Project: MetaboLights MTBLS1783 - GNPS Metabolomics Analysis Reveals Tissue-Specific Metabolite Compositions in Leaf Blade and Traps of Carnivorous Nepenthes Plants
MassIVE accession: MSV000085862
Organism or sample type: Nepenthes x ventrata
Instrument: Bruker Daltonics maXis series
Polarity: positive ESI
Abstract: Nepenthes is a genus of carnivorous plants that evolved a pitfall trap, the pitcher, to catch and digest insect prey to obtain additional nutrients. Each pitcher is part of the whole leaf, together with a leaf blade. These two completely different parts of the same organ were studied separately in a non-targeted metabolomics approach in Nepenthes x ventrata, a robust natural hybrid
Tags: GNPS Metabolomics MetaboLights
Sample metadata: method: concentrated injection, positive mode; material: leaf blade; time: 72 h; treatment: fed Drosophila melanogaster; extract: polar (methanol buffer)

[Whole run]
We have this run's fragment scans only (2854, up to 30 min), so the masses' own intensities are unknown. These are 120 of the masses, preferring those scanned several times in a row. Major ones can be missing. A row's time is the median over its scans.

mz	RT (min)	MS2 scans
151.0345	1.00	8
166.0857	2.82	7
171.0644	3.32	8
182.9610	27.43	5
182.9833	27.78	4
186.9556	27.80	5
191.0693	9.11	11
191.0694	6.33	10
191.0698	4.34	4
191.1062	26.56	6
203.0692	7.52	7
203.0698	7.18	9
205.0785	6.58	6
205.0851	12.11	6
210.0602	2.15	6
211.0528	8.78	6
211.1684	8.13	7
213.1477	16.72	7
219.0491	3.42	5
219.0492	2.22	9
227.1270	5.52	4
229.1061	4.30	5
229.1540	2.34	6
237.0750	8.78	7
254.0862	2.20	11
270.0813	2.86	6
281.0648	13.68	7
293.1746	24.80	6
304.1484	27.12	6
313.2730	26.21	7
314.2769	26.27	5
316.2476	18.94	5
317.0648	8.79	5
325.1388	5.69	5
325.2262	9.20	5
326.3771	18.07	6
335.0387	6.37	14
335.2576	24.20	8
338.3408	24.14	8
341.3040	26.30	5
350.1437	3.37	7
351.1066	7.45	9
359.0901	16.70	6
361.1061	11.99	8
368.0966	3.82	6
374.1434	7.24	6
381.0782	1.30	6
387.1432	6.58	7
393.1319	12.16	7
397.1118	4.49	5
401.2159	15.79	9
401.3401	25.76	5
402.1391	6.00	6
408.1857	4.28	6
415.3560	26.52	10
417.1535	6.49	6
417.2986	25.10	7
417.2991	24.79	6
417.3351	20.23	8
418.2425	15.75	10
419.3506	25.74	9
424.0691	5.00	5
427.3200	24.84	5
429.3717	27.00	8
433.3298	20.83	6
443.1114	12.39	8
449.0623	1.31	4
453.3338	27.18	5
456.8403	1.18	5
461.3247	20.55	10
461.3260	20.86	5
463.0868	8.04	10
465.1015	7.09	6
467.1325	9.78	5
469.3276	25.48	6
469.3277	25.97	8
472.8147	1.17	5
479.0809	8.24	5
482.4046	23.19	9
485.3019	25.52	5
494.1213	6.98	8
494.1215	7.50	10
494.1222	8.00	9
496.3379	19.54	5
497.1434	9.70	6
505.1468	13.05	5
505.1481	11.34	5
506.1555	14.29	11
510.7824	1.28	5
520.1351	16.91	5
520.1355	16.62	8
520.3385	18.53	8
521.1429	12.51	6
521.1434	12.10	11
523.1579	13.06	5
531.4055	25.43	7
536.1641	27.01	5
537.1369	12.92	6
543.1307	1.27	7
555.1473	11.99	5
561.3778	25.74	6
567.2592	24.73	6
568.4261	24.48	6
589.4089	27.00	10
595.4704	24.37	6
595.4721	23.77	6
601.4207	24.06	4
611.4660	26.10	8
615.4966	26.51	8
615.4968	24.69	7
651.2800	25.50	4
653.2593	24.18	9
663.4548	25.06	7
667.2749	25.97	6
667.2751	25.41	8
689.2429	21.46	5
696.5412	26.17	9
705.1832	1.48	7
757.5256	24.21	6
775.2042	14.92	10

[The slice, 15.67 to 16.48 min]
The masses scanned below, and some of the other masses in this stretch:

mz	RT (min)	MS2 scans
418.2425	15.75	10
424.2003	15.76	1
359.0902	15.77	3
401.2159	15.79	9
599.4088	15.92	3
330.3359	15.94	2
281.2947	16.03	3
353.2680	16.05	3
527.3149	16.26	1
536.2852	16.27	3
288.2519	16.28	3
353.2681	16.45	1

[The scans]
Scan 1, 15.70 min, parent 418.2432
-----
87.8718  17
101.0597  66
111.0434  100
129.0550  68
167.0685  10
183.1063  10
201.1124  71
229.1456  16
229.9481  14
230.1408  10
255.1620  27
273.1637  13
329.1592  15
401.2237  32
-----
The ion is C20H36NO8+. Confidence 1.00.
Peak assignments:
101.0597 C5H9O2+
111.0434 C6H7O2+
129.0550 C6H9O3+
201.1124 C10H17O4+
229.1456 C15H19NO+•
255.1620 C17H21NO+•
329.1592 C16H25O7+

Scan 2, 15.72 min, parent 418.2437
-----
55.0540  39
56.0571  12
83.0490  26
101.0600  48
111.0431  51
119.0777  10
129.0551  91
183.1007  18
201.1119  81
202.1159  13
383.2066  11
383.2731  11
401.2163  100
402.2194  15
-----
The ion is C20H36NO8+. Confidence 1.00.
Peak assignments:
55.0540 C4H7+
83.0490 C5H7O+
101.0600 C5H9O2+
111.0431 C6H7O2+
129.0551 C6H9O3+
183.1007 C10H15O3+
201.1119 C10H17O4+
383.2066 C20H31O7+
401.2163 C20H33O8+

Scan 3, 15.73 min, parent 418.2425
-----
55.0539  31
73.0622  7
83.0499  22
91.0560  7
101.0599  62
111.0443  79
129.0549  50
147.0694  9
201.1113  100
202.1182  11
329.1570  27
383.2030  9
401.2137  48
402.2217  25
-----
The ion is C20H36NO8+. Confidence 1.00.
Peak assignments:
55.0539 C4H7+
83.0499 C5H7O+
101.0599 C5H9O2+
111.0443 C6H7O2+
129.0549 C6H9O3+
201.1113 C10H17O4+
329.1570 C16H25O7+
402.2217 C20H34O8+•

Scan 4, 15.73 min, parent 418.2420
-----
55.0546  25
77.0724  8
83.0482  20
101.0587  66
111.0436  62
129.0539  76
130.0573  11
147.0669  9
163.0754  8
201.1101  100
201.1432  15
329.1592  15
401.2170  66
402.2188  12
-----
The ion is C20H36NO8+. Confidence 1.00.
Peak assignments:
55.0546 C4H7+
83.0482 C5H7O+
101.0587 C5H9O2+
111.0436 C6H7O2+
129.0539 C6H9O3+
163.0754 C10H11O2+
329.1592 C16H25O7+
401.2170 C20H33O8+

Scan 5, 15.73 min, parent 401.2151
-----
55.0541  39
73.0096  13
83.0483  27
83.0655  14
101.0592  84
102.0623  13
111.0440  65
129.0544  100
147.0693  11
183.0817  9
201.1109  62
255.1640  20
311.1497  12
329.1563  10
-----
The ion is C20H33O8+. Confidence 1.00. Class: Carboxylic acids and derivatives.
Peak assignments:
55.0541 C4H7+
83.0483 C5H7O+
101.0592 C5H9O2+
111.0440 C6H7O2+
129.0544 C6H9O3+
201.1109 C10H17O4+
311.1497 C16H23O6+

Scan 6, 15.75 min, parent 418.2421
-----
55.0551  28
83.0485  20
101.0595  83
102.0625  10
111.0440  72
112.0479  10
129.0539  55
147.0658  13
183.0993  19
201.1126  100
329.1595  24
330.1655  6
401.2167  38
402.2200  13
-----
The ion is C20H36NO8+. Confidence 1.00.
Peak assignments:
55.0551 C4H7+
83.0485 C5H7O+
101.0595 C5H9O2+
111.0440 C6H7O2+
129.0539 C6H9O3+
147.0658 C6H11O4+
201.1126 C10H17O4+
329.1595 C16H25O7+
401.2167 C20H33O8+

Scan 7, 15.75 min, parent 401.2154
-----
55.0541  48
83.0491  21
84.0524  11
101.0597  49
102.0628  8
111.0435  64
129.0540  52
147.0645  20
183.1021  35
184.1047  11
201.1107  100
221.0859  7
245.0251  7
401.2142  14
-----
The ion is C20H33O8+. Confidence 1.00. Class: Carboxylic acids and derivatives.
Peak assignments:
55.0541 C4H7+
83.0491 C5H7O+
101.0597 C5H9O2+
111.0435 C6H7O2+
129.0540 C6H9O3+
147.0645 C6H11O4+
183.1021 C10H15O3+
201.1107 C10H17O4+
401.2142 C20H33O8+ precursor

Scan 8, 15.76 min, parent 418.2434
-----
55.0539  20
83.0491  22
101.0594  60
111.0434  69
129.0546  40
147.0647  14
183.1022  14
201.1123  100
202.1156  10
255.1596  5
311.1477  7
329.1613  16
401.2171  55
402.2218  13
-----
The ion is C20H36NO8+. Confidence 1.00.
Peak assignments:
55.0539 C4H7+
83.0491 C5H7O+
101.0594 C5H9O2+
111.0434 C6H7O2+
129.0546 C6H9O3+
147.0647 C6H11O4+
183.1022 C10H15O3+
201.1123 C10H17O4+
255.1596 C14H23O4+
401.2171 C20H33O8+

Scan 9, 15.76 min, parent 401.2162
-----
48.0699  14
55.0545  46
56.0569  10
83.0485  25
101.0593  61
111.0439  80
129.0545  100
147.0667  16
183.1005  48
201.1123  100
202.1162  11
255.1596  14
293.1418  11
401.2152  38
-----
The ion is C20H33O8+. Confidence 1.00.
Peak assignments:
55.0545 C4H7+
83.0485 C5H7O+
101.0593 C5H9O2+
111.0439 C6H7O2+
129.0545 C6H9O3+
183.1005 C10H15O3+
201.1123 C10H17O4+
255.1596 C14H23O4+
401.2152 C20H33O8+ precursor

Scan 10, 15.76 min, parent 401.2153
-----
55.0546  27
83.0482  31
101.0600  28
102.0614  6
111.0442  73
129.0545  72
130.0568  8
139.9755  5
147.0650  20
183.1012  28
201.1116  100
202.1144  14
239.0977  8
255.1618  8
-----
The ion is C20H33O8+. Confidence 1.00. Class: Carboxylic acids and derivatives.
Peak assignments:
55.0546 C4H7+
83.0482 C5H7O+
101.0600 C5H9O2+
111.0442 C6H7O2+
129.0545 C6H9O3+
147.0650 C6H11O4+
183.1012 C10H15O3+
201.1116 C10H17O4+

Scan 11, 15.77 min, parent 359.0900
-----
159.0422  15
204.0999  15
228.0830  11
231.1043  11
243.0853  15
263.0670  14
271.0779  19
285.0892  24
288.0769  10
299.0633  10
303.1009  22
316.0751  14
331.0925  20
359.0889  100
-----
Tentative composition C22H15O5+. This scan alone may not settle the call.

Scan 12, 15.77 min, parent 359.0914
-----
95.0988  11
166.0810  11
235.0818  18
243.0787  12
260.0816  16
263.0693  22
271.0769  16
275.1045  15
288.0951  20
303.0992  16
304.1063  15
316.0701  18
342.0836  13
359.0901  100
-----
Tentative composition C22H15O5+. This scan alone may not settle the call.

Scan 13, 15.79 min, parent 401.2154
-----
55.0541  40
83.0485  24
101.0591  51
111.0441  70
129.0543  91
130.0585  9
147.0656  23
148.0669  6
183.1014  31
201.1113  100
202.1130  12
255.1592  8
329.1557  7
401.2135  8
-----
The ion is C20H33O8+. Confidence 1.00. Class: Carboxylic acids and derivatives.
Peak assignments:
55.0541 C4H7+
83.0485 C5H7O+
101.0591 C5H9O2+
111.0441 C6H7O2+
129.0543 C6H9O3+
147.0656 C6H11O4+
183.1014 C10H15O3+
201.1113 C10H17O4+
255.1592 C14H23O4+
401.2135 C20H33O8+ precursor

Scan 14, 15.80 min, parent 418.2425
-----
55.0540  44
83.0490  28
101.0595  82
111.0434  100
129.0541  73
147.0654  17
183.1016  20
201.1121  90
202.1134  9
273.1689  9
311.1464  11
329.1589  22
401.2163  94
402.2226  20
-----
The ion is C20H36NO8+. Confidence 1.00.
Peak assignments:
55.0540 C4H7+
83.0490 C5H7O+
101.0595 C5H9O2+
111.0434 C6H7O2+
129.0541 C6H9O3+
147.0654 C6H11O4+
183.1016 C10H15O3+
201.1121 C10H17O4+
273.1689 C14H25O5+
329.1589 C16H25O7+
401.2163 C20H33O8+

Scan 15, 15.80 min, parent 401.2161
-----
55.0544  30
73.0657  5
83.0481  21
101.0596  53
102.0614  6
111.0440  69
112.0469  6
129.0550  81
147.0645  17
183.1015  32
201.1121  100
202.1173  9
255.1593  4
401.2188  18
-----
The ion is C20H33O8+. Confidence 1.00.
Peak assignments:
55.0544 C4H7+
83.0481 C5H7O+
101.0596 C5H9O2+
111.0440 C6H7O2+
129.0550 C6H9O3+
147.0645 C6H11O4+
183.1015 C10H15O3+
201.1121 C10H17O4+
255.1593 C14H23O4+
401.2188 C20H33O8+ precursor

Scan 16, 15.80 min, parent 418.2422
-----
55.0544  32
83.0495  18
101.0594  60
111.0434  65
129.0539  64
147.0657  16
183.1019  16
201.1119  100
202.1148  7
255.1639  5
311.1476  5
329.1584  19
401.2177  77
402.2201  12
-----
The ion is C20H36NO8+. Confidence 1.00.
Peak assignments:
55.0544 C4H7+
83.0495 C5H7O+
101.0594 C5H9O2+
111.0434 C6H7O2+
129.0539 C6H9O3+
147.0657 C6H11O4+
183.1019 C10H15O3+
201.1119 C10H17O4+
329.1584 C16H25O7+
401.2177 C20H33O8+

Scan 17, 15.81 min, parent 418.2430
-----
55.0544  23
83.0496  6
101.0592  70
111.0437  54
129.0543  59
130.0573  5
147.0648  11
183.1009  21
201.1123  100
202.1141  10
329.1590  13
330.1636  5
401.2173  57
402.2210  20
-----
The ion is C20H36NO8+. Confidence 1.00.
Peak assignments:
55.0544 C4H7+
83.0496 C5H7O+
101.0592 C5H9O2+
111.0437 C6H7O2+
129.0543 C6H9O3+
147.0648 C6H11O4+
183.1009 C10H15O3+
201.1123 C10H17O4+
329.1590 C16H25O7+
401.2173 C20H33O8+

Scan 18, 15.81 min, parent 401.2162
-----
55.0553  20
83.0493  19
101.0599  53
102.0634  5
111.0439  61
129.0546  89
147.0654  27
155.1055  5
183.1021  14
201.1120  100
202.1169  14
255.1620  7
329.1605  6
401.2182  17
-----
The ion is C20H33O8+. Confidence 1.00. Class: Carboxylic acids and derivatives.
Peak assignments:
83.0493 C5H7O+
101.0599 C5H9O2+
111.0439 C6H7O2+
129.0546 C6H9O3+
147.0654 C6H11O4+
155.1055 C9H15O2+
183.1021 C10H15O3+
201.1120 C10H17O4+
329.1605 C16H25O7+
401.2182 C20H33O8+ precursor

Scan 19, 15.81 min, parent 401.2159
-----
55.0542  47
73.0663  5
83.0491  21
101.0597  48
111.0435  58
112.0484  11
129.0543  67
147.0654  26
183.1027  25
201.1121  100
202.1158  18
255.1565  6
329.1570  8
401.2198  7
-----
The ion is C20H33O8+. Confidence 1.00. Class: Carboxylic acids and derivatives.
Peak assignments:
55.0542 C4H7+
83.0491 C5H7O+
101.0597 C5H9O2+
111.0435 C6H7O2+
129.0543 C6H9O3+
147.0654 C6H11O4+
201.1121 C10H17O4+
329.1570 C16H25O7+
401.2198 C20H33O8+ precursor

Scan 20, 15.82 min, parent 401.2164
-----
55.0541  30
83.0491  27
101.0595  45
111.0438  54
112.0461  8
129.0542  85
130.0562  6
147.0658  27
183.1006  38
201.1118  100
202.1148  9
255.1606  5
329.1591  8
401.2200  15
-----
The ion is C20H33O8+. Confidence 1.00. Class: Carboxylic acids and derivatives.
Peak assignments:
55.0541 C4H7+
83.0491 C5H7O+
101.0595 C5H9O2+
111.0438 C6H7O2+
129.0542 C6H9O3+
147.0658 C6H11O4+
183.1006 C10H15O3+
201.1118 C10H17O4+
329.1591 C16H25O7+
401.2200 C20H33O8+ precursor

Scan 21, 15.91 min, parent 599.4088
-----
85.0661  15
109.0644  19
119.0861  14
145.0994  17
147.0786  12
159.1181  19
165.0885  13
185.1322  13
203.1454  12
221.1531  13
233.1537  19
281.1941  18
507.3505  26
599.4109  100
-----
Fragments with one fitting formula: 119.0861 C9H11+.

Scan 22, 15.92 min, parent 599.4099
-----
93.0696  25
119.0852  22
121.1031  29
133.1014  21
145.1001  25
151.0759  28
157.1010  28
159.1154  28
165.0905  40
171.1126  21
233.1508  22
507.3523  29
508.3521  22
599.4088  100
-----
Fragments with one fitting formula: 157.1010 C12H13+, 151.0759 C9H11O2+, 145.1001 C11H13+, 133.1014 C10H13+, 119.0852 C9H11+, 93.0696 C7H9+.

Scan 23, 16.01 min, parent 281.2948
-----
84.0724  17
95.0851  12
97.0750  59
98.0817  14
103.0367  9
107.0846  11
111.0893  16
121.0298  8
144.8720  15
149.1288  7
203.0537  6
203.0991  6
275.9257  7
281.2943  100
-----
The ion is C18H37N2+. This scan alone may not settle the call.

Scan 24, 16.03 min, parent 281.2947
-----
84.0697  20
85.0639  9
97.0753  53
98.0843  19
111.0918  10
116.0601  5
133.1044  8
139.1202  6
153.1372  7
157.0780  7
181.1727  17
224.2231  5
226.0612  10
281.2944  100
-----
Fragments with one fitting formula: 111.0918 C6H11N2+, 97.0753 C5H9N2+.

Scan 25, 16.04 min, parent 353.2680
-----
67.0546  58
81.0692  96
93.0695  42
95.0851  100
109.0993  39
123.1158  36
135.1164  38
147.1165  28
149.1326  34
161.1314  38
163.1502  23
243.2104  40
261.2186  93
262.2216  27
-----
The ion is C21H37O4+. Confidence 0.99.
Peak assignments:
67.0546 C5H7+
81.0692 C6H9+
93.0695 C7H9+
95.0851 C7H11+
123.1158 C9H15+
135.1164 C10H15+
147.1165 C11H15+
149.1326 C11H17+
161.1314 C12H17+
243.2104 C18H27+

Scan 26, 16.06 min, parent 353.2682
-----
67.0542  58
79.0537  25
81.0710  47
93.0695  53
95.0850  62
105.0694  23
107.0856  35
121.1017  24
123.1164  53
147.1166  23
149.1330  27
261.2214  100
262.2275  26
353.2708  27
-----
[M+H]+ of MG 18:3, C21H36O4. Confidence 0.91.
Peak assignments:
67.0542 C5H7+
79.0537 C6H7+
93.0695 C7H9+
95.0850 C7H11+
105.0694 C8H9+
107.0856 C8H11+
121.1017 C9H13+
123.1164 C9H15+
147.1166 C11H15+
149.1330 C11H17+
261.2214 C18H29O+
353.2708 C21H37O4+ precursor

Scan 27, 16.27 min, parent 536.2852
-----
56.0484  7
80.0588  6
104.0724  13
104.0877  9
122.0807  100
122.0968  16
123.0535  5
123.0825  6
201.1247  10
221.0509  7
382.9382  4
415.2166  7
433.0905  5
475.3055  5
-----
Fragments with one fitting formula: 122.0968 C8H12N+, 122.0807 C4H12NO3+, 56.0484 C3H6N+.

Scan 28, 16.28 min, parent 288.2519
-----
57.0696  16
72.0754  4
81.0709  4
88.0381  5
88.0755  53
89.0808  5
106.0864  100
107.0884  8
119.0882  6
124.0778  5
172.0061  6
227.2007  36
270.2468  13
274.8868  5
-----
[M+H]+ of C16H33NO3; a weak lead is Lauryl diethanolamide, CCCCCCCCCCCC(=O)N(CCO)CCO or something close to it. This scan alone may not settle the call. Confidence 0.53.
Peak assignments:
57.0696 C4H9+
88.0755 C4H10NO+
106.0864 C4H12NO2+
227.2007 C14H27O2+

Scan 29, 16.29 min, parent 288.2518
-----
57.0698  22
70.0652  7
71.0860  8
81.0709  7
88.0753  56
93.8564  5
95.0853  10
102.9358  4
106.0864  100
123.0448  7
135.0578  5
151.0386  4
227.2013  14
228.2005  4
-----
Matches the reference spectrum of Lauryl diethanolamide. Formula C16H33NO3, ion [M+H]+, structure CCCCCCCCCCCC(=O)N(CCO)CCO. Chain isomers are possible.
Peak assignments:
57.0698 C4H9+
70.0652 C4H8N+
71.0860 C5H11+
88.0753 C4H10NO+
95.0853 C7H11+
106.0864 C4H12NO2+
227.2013 C14H27O2+

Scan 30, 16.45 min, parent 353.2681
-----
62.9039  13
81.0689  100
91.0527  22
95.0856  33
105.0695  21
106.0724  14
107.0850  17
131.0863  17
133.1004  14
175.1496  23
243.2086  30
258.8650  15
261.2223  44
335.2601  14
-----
A weak lead: MG 18:3, C21H36O4, [M+H]+. Confidence 0.58.
Peak assignments:
81.0689 C6H9+
95.0856 C7H11+
105.0695 C8H9+
107.0850 C8H11+
133.1004 C10H13+
261.2223 C18H29O+

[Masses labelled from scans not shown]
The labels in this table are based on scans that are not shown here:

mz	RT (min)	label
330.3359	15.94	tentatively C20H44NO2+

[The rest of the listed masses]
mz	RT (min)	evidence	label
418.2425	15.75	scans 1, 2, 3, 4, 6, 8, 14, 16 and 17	C20H36NO8+
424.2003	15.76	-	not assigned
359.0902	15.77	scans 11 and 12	tentatively C22H15O5+
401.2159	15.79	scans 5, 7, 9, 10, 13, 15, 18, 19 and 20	C20H33O8+
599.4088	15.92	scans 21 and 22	not assigned
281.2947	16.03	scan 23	probably C18H37N2+
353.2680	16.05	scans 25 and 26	MG 18:3, C21H36O4 [M+H]+
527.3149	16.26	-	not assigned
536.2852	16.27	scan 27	not assigned
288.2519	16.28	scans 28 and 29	putatively Lauryl diethanolamide or an isomer, C16H33NO3 [M+H]+, usually a lab contaminant
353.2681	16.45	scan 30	tentatively MG 18:3, C21H36O4 [M+H]+